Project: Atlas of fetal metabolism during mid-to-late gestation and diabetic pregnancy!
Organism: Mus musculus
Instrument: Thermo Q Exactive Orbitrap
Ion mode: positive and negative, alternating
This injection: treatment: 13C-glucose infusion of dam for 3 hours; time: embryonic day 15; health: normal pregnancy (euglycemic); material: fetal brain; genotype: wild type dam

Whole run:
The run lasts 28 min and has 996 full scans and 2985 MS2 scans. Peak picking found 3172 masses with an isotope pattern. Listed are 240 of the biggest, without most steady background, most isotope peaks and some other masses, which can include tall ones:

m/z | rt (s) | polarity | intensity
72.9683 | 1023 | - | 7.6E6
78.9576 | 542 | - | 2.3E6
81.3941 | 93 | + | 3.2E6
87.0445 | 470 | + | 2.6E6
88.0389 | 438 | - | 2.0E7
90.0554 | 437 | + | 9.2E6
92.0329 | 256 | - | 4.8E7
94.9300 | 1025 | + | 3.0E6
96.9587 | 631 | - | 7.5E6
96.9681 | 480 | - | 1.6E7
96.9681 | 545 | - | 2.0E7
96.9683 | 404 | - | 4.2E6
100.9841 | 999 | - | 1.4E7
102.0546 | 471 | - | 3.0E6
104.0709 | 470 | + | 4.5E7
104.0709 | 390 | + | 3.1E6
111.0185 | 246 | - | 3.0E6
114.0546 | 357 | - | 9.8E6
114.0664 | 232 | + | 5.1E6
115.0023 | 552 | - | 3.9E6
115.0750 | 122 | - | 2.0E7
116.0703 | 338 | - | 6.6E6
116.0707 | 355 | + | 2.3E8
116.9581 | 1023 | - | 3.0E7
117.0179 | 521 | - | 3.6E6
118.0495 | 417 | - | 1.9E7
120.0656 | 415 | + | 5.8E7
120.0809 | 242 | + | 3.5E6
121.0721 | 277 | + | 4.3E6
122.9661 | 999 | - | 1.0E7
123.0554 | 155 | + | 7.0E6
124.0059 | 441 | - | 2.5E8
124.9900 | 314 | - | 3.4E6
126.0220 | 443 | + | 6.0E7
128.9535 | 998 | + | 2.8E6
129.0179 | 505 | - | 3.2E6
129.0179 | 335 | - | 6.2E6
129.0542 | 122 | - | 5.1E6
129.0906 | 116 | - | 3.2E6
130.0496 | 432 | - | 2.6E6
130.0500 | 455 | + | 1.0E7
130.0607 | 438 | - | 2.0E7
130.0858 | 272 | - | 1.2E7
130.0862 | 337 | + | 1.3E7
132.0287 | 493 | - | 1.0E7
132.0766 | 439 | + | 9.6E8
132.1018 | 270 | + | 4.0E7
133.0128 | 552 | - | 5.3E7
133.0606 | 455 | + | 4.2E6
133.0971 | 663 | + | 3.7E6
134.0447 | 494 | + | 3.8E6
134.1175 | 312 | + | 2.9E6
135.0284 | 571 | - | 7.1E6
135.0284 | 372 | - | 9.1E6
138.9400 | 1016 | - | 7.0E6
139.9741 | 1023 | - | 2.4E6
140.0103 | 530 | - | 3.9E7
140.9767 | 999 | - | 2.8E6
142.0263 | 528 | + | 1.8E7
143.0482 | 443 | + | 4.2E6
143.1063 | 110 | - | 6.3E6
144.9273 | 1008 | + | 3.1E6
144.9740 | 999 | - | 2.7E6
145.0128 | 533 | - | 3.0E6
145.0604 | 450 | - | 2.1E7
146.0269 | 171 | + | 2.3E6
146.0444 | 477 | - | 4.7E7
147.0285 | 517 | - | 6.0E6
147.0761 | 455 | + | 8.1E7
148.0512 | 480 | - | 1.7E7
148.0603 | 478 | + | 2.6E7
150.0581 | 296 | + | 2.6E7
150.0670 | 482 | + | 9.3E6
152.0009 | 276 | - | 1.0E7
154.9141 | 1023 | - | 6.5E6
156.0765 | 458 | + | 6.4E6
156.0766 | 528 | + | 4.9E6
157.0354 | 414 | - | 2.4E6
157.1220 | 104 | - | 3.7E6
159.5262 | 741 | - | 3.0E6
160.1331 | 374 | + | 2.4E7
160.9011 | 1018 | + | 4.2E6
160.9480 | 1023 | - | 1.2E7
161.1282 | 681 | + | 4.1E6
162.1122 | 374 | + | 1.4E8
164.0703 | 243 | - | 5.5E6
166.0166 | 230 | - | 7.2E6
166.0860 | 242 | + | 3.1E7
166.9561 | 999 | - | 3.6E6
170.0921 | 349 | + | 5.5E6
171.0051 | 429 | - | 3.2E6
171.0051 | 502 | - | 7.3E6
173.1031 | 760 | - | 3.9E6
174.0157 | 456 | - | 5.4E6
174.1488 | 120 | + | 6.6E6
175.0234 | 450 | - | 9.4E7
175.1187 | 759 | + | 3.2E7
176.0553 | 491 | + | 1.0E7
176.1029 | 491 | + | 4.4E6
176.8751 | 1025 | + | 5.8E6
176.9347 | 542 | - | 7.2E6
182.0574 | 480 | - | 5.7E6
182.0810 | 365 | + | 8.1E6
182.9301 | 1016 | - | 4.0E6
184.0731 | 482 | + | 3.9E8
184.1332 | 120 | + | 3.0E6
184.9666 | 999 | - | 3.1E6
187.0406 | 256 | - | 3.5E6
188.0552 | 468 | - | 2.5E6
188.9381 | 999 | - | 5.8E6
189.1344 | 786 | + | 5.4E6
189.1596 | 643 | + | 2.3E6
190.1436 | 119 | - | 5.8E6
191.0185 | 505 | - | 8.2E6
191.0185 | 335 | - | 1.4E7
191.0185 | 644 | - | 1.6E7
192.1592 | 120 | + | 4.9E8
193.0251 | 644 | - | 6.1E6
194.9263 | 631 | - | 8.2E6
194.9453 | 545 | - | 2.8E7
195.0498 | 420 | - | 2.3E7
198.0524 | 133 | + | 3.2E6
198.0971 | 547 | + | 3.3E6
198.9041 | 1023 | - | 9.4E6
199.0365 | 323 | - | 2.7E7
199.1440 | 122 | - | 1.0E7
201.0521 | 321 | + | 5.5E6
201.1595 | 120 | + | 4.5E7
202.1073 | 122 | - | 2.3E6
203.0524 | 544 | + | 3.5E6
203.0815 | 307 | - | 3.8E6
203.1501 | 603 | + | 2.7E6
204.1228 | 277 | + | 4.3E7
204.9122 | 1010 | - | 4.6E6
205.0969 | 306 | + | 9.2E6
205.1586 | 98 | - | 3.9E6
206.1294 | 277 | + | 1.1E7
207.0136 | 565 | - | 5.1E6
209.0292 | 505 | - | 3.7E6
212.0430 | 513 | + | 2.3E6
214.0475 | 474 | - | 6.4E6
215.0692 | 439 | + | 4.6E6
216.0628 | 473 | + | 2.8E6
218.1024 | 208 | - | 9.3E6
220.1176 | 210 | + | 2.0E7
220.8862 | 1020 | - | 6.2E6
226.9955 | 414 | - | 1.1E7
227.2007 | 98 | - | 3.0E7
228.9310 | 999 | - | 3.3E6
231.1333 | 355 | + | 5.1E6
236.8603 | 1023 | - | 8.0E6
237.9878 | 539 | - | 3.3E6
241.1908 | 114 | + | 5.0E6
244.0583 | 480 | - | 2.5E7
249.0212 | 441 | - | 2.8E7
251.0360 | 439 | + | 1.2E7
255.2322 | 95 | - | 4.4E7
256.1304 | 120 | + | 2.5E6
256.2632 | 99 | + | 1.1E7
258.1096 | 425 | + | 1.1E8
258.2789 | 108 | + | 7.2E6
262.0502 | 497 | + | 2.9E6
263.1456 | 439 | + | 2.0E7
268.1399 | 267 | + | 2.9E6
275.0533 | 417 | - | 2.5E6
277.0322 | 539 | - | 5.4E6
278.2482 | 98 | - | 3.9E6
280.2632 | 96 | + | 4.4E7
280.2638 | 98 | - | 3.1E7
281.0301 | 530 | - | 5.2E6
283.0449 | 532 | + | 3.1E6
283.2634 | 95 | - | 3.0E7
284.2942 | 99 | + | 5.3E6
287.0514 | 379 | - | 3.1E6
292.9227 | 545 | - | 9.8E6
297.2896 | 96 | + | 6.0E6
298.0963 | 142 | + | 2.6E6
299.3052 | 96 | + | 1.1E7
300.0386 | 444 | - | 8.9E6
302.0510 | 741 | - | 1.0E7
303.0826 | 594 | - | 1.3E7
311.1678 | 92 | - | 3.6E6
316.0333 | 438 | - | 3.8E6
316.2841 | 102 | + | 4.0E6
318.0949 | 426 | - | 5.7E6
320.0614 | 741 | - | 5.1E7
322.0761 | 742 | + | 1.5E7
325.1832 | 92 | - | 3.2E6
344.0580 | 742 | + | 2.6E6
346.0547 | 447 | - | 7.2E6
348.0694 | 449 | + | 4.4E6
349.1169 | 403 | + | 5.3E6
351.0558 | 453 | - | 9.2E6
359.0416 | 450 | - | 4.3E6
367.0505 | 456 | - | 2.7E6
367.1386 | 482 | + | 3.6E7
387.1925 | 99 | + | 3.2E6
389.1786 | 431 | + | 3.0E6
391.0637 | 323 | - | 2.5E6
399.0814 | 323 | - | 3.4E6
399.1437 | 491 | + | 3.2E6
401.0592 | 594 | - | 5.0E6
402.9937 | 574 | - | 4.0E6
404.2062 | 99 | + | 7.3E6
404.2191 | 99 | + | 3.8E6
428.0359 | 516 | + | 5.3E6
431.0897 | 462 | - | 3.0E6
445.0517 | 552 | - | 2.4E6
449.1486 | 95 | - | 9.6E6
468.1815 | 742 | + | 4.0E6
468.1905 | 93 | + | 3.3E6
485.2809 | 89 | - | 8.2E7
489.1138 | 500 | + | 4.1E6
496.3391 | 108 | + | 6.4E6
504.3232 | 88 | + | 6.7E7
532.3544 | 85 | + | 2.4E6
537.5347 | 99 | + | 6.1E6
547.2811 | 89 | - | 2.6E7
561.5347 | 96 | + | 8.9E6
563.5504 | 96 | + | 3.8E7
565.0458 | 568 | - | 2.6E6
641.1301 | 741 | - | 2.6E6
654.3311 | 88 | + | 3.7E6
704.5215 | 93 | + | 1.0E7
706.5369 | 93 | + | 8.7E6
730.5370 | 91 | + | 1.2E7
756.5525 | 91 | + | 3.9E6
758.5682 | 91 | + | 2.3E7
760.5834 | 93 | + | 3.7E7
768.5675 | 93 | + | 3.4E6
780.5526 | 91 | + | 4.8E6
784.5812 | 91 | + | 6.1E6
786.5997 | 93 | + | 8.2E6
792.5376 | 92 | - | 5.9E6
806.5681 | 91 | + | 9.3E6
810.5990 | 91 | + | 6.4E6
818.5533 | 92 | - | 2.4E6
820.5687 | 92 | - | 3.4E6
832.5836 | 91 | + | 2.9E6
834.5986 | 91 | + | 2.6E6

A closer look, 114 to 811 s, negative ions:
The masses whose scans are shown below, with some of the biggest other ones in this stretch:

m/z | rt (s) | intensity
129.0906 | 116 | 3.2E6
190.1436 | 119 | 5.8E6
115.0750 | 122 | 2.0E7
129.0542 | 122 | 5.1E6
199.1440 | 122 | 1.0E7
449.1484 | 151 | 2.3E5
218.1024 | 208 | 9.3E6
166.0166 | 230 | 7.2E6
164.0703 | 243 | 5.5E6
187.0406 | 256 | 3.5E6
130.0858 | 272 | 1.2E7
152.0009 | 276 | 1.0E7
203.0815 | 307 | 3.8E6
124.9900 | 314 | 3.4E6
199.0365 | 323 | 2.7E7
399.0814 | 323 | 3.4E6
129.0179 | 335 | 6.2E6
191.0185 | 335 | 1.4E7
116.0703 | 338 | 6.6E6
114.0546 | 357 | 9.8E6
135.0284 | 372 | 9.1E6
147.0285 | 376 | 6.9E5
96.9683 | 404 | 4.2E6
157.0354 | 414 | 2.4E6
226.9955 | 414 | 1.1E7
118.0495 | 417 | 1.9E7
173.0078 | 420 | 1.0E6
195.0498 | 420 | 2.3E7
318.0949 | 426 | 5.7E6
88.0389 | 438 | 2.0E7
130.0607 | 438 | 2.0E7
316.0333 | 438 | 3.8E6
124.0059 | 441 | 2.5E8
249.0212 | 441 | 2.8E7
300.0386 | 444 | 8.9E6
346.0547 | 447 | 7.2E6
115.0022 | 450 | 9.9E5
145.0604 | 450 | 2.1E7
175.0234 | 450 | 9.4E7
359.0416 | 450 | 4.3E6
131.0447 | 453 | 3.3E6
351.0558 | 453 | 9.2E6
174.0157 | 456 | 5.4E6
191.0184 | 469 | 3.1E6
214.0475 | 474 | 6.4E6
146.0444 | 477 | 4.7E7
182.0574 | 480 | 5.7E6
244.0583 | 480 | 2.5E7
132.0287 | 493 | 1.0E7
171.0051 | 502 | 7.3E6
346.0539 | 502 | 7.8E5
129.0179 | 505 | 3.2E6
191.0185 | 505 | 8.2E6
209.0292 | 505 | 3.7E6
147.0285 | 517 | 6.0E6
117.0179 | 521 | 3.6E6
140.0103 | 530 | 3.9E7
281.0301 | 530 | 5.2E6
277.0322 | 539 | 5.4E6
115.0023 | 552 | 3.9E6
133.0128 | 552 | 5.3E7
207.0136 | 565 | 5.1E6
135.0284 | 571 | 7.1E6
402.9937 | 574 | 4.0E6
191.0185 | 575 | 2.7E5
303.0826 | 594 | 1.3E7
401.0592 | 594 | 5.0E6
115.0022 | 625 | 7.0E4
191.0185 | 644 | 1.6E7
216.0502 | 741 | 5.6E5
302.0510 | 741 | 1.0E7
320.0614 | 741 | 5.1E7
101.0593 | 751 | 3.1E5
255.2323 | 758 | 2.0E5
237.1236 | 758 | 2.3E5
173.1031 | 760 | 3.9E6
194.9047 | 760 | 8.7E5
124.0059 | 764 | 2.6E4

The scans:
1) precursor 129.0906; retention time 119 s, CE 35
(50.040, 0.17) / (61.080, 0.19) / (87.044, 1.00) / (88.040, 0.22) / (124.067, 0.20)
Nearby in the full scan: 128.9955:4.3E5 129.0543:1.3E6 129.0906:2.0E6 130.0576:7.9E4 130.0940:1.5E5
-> Mass differences fit C3H6 to 87.044. Formula: undetermined. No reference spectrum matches.

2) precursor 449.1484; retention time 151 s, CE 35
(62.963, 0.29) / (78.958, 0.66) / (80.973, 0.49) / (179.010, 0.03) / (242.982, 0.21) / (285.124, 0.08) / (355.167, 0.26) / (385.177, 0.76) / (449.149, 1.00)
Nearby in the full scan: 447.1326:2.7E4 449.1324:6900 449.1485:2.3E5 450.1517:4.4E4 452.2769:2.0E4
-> Likely formula C19H32O8P2 ([M-H]-, ion C19H31O8P2-).

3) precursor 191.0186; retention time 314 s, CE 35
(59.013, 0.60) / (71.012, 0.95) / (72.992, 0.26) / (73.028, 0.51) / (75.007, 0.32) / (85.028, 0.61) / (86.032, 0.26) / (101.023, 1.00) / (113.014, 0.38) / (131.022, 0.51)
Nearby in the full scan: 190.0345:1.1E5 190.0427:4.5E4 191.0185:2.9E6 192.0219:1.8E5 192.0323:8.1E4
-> Best ion formula, uncertain: C6H7O7-. A better scan would help confirm this.

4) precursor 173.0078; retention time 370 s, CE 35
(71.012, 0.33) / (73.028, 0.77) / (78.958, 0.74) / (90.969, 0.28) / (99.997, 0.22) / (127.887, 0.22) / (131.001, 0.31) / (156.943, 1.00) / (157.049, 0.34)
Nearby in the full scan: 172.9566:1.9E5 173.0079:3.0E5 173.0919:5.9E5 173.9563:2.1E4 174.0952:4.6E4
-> The ion is C6H5O6-. A better scan would help confirm this. Much of the strong signal is not assigned to this ion. The spectrum may be mixed.

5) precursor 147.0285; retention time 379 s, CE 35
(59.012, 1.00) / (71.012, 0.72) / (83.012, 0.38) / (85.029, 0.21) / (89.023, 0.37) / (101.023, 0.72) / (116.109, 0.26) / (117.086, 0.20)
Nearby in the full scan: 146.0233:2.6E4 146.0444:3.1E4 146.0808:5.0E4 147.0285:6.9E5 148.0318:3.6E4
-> Best ion formula, uncertain: C5H7O5-.

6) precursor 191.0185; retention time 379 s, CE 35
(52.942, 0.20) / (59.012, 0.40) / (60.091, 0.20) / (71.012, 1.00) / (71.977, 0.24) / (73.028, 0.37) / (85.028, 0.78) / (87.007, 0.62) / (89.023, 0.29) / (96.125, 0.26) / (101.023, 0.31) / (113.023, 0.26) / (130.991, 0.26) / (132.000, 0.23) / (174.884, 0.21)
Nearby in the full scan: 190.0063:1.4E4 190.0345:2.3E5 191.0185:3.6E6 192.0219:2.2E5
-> Best ion formula, uncertain: C6H7O7-. A better scan would help confirm this. Much of the strong signal is not assigned to this ion.

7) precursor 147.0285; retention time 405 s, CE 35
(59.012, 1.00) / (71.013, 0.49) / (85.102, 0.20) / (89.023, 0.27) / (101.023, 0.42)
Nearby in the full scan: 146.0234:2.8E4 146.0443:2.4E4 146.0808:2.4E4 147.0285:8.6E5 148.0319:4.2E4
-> Best ion formula, uncertain: C5H7O5-.

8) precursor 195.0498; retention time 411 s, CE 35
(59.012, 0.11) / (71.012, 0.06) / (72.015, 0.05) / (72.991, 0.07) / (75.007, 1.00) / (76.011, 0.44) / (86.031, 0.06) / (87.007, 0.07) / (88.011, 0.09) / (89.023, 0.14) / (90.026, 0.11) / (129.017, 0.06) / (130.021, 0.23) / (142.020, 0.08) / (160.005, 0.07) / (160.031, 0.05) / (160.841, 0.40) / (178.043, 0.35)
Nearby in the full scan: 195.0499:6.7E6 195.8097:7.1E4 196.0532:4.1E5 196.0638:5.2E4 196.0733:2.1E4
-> The ion is C6H11O7-. Much of the strong signal is not assigned to this ion.

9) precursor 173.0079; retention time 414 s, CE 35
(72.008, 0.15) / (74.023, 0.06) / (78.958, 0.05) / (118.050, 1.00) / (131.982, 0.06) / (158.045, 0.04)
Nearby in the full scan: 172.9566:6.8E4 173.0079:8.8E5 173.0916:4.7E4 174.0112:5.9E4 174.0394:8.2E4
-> The ion is C6H5O6-. A better scan would help confirm this. Much of the strong signal is not assigned to this ion.

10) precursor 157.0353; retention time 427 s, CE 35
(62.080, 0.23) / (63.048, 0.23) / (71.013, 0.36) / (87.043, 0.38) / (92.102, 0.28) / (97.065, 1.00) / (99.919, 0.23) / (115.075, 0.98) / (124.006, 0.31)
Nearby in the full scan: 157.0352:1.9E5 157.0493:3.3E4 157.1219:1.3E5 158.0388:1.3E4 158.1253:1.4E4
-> The ion is C4H5N4O3-. A better scan would help confirm this. Much of the strong signal is not assigned to this ion.

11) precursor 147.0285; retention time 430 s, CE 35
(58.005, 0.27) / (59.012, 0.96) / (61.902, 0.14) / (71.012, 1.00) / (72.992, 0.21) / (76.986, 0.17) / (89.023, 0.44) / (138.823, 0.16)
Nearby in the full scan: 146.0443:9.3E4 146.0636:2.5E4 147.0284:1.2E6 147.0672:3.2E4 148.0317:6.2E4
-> Best ion formula, uncertain: C5H7O5-.

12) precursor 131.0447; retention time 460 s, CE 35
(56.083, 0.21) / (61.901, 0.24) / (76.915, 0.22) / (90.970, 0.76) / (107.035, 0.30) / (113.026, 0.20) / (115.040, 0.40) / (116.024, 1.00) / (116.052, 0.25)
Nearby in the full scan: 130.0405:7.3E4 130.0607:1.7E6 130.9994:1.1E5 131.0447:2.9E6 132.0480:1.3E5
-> Formula: undetermined. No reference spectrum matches.

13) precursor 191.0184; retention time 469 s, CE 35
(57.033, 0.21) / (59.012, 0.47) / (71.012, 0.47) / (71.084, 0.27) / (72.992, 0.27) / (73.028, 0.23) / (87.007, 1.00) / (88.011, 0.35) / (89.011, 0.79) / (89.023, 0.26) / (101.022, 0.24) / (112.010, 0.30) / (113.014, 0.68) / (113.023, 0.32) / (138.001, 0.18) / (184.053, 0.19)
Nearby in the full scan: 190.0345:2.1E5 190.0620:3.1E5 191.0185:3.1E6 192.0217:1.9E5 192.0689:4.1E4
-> Best ion formula, uncertain: C6H7O7-. Much of the strong signal is not assigned to this ion.

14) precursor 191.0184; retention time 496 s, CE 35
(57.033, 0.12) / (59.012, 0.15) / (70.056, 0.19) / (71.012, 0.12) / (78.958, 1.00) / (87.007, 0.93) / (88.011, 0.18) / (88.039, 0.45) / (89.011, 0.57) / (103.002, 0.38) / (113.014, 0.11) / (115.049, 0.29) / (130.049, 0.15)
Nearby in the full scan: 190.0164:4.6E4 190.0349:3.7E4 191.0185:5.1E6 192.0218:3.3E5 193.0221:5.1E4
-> The ion is C6H7O7-. A better scan would help confirm this. Much of the strong signal is not assigned to this ion.

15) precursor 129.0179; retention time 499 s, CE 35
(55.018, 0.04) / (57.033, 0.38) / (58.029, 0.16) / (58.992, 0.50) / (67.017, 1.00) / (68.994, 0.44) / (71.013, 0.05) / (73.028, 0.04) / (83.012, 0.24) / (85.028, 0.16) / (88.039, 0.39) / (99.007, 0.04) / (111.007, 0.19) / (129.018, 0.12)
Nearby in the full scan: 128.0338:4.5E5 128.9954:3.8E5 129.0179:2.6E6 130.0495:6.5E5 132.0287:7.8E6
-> Mass differences fit H2O to 111.007, CO2 to 85.028, CH2O2 to 83.012. Formula: undetermined. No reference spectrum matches.

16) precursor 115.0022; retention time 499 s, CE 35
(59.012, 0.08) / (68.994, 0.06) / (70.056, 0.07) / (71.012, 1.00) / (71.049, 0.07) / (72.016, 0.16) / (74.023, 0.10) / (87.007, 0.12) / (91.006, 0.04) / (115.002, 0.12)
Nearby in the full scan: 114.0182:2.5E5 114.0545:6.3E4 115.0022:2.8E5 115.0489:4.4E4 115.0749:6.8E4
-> Mass differences fit CO to 87.007, CO2 to 71.012. Formula: undetermined. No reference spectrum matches.

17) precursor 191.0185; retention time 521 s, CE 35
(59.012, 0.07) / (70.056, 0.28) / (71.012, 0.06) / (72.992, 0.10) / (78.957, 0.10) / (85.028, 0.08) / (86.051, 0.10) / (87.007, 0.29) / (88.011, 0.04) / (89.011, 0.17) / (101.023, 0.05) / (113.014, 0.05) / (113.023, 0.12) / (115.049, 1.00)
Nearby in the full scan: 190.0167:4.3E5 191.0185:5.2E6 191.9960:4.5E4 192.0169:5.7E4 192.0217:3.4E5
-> The ion is C6H7O7-. A better scan would help confirm this. Much of the strong signal is not assigned to this ion.

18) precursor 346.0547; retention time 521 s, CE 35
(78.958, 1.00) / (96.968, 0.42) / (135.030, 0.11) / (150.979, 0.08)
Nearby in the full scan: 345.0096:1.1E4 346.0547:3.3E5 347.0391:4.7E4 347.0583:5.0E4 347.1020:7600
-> Best ion formula, uncertain: C9H17NO11P-. Another ion of the same compound would help confirm this.

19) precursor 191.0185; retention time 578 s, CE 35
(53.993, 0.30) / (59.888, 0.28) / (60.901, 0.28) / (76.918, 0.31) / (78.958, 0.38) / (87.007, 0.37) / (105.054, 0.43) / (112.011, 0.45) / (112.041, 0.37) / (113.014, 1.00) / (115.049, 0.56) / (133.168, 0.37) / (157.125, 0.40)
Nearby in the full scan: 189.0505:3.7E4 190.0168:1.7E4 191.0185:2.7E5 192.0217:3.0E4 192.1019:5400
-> The ion is C6H7O7-. A better scan would help confirm this. Much of the strong signal is not assigned to this ion.

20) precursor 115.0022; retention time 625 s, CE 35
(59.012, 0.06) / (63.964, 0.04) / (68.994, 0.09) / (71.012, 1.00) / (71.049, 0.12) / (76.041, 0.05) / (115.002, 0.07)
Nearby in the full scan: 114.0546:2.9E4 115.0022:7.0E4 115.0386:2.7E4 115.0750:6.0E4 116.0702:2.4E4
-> Mass differences fit CO2 to 71.012. Formula: undetermined. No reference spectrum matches. The spectrum may be mixed.

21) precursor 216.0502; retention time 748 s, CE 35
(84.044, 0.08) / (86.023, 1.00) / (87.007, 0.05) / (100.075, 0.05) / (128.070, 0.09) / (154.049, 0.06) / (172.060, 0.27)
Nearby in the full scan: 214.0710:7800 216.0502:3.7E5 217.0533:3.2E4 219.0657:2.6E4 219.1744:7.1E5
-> Likely formula C8H11NO6 ([M-H]-, ion C8H10NO6-).

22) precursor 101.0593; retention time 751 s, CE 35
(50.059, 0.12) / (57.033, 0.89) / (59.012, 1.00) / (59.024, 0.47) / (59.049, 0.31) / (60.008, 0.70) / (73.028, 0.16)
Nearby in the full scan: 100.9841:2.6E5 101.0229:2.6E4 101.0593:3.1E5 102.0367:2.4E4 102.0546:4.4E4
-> Mass differences fit C2H4 to 73.028, C2H2O to 59.049, C3H6 to 59.012. Formula: undetermined. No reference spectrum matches.

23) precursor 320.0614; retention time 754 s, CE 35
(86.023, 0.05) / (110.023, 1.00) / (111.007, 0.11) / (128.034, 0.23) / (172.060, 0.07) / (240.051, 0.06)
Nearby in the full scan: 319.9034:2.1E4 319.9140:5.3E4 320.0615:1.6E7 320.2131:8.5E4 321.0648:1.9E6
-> Best ion formula, uncertain: C11H14NO10-. Another ion of the same compound would help confirm this.

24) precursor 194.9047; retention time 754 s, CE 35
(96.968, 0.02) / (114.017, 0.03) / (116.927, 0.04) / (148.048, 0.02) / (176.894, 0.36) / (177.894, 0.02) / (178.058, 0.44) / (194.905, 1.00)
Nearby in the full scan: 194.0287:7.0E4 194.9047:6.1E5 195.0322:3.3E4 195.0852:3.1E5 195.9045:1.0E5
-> Reads as inorganic or metal-containing ion. A better scan would help confirm this.

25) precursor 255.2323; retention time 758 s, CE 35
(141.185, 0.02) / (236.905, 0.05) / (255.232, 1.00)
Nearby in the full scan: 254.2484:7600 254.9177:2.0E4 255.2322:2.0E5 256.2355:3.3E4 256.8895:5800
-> The ion is C16H31O2-. A better scan would help confirm this.

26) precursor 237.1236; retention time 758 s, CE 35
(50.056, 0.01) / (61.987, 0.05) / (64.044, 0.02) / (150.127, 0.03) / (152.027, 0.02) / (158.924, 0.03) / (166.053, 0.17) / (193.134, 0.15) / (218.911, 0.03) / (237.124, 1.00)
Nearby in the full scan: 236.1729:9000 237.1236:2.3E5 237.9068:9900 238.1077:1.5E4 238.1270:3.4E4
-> Best ion formula, uncertain: C12H17N2O3-. A better scan would help confirm this.

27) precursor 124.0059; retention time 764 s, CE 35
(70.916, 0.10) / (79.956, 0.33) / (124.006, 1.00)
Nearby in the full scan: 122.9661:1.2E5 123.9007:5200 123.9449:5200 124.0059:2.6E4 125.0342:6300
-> Reads as inorganic or metal-containing ion. A better scan would help confirm this.

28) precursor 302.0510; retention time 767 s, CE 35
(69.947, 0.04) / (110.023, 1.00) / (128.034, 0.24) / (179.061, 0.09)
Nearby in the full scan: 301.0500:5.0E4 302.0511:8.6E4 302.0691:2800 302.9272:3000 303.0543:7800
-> The ion is C11H12NO9-. A better scan would help confirm this.

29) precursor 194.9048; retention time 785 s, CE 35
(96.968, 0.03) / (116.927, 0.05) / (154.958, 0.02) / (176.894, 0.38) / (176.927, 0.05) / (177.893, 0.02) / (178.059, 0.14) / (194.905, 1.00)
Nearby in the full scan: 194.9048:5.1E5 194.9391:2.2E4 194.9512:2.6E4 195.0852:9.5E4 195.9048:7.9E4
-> Reads as inorganic or metal-containing ion.

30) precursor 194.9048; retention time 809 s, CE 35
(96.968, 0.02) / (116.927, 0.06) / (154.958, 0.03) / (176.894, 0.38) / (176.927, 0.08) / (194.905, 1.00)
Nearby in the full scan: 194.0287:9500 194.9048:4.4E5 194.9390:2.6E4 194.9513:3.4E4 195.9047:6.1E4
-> Reads as inorganic or metal-containing ion.

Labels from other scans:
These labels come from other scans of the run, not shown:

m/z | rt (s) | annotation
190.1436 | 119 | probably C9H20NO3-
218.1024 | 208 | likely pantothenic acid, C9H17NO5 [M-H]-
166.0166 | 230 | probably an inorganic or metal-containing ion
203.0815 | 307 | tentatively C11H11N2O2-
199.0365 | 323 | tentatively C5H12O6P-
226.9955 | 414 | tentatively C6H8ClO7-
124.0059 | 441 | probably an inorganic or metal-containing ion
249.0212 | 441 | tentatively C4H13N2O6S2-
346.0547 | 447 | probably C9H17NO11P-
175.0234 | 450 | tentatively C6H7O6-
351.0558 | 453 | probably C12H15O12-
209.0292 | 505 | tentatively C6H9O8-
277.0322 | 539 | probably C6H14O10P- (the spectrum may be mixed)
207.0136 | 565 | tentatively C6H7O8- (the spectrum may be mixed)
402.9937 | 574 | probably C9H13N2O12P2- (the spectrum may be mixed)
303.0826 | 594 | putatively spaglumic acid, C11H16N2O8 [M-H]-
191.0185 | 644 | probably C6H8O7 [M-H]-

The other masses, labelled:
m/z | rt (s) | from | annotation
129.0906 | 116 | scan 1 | unknown
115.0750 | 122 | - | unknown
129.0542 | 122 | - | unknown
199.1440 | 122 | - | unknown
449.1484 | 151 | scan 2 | probably C19H32O8P2 [M-H]-
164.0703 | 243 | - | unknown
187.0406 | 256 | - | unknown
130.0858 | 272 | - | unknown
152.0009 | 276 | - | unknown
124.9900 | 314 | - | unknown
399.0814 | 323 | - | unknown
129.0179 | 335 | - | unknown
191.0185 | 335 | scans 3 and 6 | tentatively C6H7O7-
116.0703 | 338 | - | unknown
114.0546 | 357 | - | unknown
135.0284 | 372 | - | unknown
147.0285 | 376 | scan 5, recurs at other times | tentatively C5H7O5- (perhaps background, or a peak's tail)
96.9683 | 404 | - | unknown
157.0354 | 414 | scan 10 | probably C4H5N4O3- (the spectrum may be mixed)
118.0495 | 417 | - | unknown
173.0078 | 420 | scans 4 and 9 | probably C6H5O6- (the spectrum may be mixed)
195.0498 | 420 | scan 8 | probably C6H11O7- (the spectrum may be mixed)
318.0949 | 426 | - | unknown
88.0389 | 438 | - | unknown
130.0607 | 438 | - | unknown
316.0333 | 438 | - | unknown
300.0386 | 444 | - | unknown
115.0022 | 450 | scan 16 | unknown
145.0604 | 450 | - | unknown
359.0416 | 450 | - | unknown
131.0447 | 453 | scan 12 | unknown
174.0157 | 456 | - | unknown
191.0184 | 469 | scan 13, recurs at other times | tentatively C6H7O7- (the spectrum may be mixed) (perhaps background, or a peak's tail)
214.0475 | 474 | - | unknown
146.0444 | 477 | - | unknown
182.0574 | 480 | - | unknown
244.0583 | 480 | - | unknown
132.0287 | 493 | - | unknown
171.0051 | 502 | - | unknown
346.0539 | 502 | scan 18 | tentatively C9H17NO11P-
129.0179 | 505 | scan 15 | unknown
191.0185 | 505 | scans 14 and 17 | probably C6H7O7- (the spectrum may be mixed)
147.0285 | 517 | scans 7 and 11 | tentatively C5H7O5-
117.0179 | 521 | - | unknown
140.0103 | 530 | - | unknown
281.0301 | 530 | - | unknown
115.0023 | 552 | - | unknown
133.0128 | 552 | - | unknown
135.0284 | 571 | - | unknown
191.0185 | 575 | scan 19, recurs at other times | probably C6H7O7- (the spectrum may be mixed) (perhaps background, or a peak's tail)
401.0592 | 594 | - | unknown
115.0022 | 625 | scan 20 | unknown
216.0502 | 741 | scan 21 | probably C8H11NO6 [M-H]-
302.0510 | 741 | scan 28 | probably C11H12NO9-
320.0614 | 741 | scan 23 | tentatively C11H14NO10-
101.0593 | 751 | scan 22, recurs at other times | unknown (perhaps background, or a peak's tail)
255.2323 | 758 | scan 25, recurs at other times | probably C16H31O2- (perhaps background, or a peak's tail)
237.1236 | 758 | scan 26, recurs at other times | tentatively C12H17N2O3- (perhaps background, or a peak's tail)
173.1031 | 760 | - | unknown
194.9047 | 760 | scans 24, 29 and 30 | probably an inorganic or metal-containing ion
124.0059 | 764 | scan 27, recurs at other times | probably an inorganic or metal-containing ion (perhaps background, or a peak's tail)